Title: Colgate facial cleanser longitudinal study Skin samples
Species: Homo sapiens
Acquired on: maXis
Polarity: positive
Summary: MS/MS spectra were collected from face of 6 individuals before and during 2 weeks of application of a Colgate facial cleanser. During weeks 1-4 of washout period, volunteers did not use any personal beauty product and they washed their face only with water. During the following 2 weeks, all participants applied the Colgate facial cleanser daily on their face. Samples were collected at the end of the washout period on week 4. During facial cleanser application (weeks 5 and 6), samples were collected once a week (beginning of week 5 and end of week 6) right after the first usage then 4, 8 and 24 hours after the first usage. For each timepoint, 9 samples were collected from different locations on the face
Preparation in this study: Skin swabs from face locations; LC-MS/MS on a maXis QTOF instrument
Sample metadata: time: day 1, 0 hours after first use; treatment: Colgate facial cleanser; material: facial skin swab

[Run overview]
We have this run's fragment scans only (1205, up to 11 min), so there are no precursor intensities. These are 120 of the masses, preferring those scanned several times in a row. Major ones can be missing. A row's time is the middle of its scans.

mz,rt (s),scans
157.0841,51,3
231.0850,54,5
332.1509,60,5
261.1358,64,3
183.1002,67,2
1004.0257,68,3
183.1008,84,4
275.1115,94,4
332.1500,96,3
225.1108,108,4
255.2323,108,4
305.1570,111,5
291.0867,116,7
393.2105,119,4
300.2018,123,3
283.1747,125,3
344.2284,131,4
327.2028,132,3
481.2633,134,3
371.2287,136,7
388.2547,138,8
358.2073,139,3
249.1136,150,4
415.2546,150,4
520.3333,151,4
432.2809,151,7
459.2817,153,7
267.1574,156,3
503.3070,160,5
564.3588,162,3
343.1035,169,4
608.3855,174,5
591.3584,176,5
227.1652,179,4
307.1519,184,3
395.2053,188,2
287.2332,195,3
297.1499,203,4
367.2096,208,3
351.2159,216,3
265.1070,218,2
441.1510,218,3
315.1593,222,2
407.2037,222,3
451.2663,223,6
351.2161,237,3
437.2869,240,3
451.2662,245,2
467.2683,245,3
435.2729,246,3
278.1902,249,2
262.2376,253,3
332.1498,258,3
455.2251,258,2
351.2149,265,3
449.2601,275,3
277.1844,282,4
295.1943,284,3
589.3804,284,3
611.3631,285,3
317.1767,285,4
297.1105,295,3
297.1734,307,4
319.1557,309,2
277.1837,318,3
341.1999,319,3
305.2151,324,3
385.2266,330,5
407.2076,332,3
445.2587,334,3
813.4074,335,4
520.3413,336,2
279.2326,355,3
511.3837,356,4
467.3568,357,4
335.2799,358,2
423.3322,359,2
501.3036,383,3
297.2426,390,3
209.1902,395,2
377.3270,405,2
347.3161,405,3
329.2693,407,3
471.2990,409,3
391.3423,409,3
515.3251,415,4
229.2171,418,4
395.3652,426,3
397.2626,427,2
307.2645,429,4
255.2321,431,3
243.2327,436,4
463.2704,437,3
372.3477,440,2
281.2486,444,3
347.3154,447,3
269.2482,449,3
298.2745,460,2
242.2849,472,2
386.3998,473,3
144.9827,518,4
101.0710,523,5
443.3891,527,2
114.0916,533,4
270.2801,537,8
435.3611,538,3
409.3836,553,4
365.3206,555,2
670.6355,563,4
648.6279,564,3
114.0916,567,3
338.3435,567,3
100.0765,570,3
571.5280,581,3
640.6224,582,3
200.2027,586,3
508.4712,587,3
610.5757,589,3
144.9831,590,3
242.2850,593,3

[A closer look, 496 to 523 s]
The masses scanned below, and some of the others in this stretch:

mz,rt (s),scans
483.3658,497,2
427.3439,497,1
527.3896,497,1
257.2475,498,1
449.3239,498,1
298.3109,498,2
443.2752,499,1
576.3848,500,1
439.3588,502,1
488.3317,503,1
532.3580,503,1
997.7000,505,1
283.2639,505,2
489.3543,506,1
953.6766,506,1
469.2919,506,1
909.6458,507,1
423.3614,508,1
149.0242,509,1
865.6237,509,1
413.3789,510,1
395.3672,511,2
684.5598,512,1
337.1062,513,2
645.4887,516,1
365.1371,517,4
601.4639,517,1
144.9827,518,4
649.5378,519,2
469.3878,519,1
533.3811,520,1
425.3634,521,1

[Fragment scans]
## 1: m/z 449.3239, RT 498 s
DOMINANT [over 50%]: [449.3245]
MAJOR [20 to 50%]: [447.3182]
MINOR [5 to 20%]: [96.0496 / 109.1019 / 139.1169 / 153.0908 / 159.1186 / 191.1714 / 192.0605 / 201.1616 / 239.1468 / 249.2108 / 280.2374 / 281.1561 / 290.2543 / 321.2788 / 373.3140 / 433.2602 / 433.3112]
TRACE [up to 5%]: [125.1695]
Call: Tentative composition C25H46NaO5+. Another ion of the same compound would help confirm this.

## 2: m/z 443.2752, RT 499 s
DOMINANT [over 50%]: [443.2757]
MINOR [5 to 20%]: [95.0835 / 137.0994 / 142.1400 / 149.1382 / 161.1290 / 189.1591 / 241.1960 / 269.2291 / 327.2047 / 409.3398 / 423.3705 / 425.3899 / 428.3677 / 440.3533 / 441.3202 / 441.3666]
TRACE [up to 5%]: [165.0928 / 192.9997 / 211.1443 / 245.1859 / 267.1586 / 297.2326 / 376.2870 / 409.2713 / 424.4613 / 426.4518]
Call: Tentative composition C25H40NaO5+. Another ion of the same compound would help confirm this.

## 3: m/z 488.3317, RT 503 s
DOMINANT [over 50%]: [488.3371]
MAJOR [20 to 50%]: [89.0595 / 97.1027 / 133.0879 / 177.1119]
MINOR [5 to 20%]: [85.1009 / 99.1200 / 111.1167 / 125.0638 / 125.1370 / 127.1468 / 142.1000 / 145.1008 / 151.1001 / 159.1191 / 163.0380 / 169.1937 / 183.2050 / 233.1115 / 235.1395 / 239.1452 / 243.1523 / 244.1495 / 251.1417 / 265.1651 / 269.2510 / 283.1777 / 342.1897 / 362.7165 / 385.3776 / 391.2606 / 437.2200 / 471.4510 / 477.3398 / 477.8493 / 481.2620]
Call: Low-mass fragments fit 169.1937 C12H25+, 145.1008 C11H13+, 127.1468 C9H19+, 111.1167 C8H15+, 89.0595 C4H9O2+, 85.1009 C6H13+.

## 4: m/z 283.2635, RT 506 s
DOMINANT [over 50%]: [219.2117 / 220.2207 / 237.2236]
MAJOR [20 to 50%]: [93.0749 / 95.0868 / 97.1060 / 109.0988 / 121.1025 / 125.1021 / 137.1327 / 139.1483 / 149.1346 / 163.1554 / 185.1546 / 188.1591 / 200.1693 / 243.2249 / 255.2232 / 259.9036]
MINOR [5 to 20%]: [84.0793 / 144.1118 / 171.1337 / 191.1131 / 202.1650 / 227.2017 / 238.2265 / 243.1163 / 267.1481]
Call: Low-mass fragments fit 139.1483 C10H19+, 137.1327 C10H17+.

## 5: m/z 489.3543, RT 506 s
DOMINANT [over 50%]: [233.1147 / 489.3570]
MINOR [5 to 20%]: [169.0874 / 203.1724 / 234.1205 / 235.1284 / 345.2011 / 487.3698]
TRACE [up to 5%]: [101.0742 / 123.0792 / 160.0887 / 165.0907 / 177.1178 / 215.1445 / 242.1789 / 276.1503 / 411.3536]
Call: Ion C28H50NaO5+, likely [M+Na]+ of C28H50O5; structure open.
Peak formulas, by exact mass: 489.3570 C28H50NaO5+ (precursor); 345.2011 C19H30NaO4+ (C9H20O lost); 235.1284 C12H20NaO3+; 233.1147 C12H18NaO3+; 215.1445 C15H19O+; 165.0907 C10H13O2+; 123.0792 C8H11O+

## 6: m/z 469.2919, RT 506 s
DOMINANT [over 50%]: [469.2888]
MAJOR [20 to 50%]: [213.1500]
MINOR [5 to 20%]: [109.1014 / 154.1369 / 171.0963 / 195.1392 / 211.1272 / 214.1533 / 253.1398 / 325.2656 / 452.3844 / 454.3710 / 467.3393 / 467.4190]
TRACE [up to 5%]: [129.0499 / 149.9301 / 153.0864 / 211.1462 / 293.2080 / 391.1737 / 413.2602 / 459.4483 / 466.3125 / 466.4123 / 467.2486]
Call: Tentative composition C27H42NaO5+. Another ion of the same compound would help confirm this.

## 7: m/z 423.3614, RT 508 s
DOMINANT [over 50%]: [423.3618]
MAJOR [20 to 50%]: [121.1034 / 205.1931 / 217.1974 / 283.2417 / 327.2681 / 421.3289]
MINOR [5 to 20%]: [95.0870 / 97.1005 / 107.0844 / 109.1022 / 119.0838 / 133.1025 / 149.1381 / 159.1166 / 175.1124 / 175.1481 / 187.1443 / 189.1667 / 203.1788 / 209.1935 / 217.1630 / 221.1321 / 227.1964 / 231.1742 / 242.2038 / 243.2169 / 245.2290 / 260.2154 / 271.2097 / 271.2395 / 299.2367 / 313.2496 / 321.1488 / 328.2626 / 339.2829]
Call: Tentative composition C30H47O+.

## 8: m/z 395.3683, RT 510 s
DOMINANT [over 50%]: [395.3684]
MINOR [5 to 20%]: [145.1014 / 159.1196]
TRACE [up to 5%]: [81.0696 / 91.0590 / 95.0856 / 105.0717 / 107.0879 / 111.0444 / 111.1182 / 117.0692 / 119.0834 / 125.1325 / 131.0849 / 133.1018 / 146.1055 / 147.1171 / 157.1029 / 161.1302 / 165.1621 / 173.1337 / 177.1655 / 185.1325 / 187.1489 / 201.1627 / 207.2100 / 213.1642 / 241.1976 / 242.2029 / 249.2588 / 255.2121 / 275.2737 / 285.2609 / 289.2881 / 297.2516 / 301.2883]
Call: Tentative composition C29H47+. A better scan would help confirm this.
Peak formulas, by exact mass: 395.3684 C29H47+ (precursor); 301.2883 C22H37+ (C7H10 lost); 289.2881 C21H37+ (C8H10 lost); 275.2737 C20H35+ (C9H12 lost); 255.2121 C19H27+ (C10H20 lost); 249.2588 C18H33+ (C11H14 lost); 213.1642 C16H21+ (C13H26 lost); 207.2100 C15H27+ (C14H20 lost); 201.1627 C15H21+ (C14H26 lost); 187.1489 C14H19+; 185.1325 C14H17+; 147.1171 C11H15+; 145.1014 C11H13+; 133.1018 C10H13+; 131.0849 C10H11+; 125.1325 C9H17+; 117.0692 C9H9+; 95.0856 C7H11+; 81.0696 C6H9+

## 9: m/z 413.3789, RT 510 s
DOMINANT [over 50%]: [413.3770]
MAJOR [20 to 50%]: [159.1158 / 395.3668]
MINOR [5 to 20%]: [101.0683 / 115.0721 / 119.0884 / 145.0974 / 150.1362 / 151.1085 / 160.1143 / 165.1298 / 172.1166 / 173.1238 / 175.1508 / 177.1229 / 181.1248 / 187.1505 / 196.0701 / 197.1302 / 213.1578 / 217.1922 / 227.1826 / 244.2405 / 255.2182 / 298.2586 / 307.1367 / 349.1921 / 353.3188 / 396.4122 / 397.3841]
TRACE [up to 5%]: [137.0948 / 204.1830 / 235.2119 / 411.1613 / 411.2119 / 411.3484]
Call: Tentative composition C29H49O+.

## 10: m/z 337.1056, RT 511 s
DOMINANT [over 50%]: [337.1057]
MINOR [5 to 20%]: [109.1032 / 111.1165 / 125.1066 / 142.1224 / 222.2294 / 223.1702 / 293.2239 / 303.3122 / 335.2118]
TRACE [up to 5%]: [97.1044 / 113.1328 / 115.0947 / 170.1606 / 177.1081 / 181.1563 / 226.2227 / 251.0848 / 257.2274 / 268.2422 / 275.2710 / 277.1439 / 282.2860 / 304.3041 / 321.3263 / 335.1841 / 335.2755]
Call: Tentative composition C18H18NaO5+. A better scan would help confirm this.

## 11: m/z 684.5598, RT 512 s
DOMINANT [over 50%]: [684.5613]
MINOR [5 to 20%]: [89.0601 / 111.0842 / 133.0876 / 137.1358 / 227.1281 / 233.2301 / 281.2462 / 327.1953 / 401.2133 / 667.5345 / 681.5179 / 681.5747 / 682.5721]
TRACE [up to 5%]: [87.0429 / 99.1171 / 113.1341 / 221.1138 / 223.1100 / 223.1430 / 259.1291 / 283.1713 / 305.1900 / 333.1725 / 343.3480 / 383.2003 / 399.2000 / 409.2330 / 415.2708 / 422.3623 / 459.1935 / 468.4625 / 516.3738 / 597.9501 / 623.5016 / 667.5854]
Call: Tentative composition C36H78NO10+.

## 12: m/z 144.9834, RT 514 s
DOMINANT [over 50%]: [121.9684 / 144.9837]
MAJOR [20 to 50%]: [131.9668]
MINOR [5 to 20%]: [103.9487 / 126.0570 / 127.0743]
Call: Tentative composition C5H2N2NaS+.

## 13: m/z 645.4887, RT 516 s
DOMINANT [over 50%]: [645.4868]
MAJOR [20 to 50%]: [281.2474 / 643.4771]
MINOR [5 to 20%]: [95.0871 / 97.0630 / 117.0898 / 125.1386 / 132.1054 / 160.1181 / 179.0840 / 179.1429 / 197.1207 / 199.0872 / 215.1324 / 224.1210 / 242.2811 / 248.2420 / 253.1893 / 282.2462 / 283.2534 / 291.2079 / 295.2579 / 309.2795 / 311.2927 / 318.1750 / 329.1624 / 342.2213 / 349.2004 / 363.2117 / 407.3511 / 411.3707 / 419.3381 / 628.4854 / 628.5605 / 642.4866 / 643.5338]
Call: Tentative composition C34H70NaO9+. Another ion of the same compound would help confirm this.

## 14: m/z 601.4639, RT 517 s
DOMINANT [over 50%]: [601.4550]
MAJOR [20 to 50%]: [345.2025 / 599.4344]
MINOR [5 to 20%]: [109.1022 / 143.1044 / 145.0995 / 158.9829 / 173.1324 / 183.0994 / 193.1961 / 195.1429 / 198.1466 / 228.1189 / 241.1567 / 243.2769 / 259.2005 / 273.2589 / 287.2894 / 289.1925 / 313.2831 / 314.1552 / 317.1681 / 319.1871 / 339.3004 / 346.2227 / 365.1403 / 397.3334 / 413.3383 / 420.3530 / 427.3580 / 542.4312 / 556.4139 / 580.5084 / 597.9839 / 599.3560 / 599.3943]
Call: Low-mass fragments fit 173.1324 C13H17+, 109.1022 C8H13+.

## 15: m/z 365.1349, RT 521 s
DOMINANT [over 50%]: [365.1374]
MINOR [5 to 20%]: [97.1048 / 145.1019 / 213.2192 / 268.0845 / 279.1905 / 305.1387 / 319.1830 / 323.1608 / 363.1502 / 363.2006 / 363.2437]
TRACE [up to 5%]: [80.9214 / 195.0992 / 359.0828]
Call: Tentative composition C20H22NaO5+. Another ion of the same compound would help confirm this.

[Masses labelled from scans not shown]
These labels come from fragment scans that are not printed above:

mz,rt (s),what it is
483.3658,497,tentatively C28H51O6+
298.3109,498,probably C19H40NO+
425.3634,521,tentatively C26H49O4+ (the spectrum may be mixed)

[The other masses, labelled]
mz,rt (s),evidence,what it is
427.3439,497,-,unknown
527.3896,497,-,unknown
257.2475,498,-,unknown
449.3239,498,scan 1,tentatively C25H46NaO5+
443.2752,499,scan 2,tentatively C25H40NaO5+
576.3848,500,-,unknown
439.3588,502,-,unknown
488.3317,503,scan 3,unknown
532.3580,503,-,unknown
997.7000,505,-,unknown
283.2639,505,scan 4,unknown
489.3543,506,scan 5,probably C28H50O5 [M+Na]+
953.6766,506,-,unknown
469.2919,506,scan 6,tentatively C27H42NaO5+
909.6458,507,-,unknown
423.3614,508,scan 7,tentatively C30H47O+
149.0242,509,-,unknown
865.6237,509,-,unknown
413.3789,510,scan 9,tentatively C29H49O+
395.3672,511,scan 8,tentatively C29H47+
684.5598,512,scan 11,tentatively C36H78NO10+
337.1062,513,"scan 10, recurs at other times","tentatively C18H18NaO5+ (perhaps background, or a peak's tail)"
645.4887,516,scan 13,tentatively C34H70NaO9+
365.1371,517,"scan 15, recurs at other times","tentatively C20H22NaO5+ (perhaps background, or a peak's tail)"
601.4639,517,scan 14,unknown
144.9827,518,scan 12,tentatively C5H2N2NaS+
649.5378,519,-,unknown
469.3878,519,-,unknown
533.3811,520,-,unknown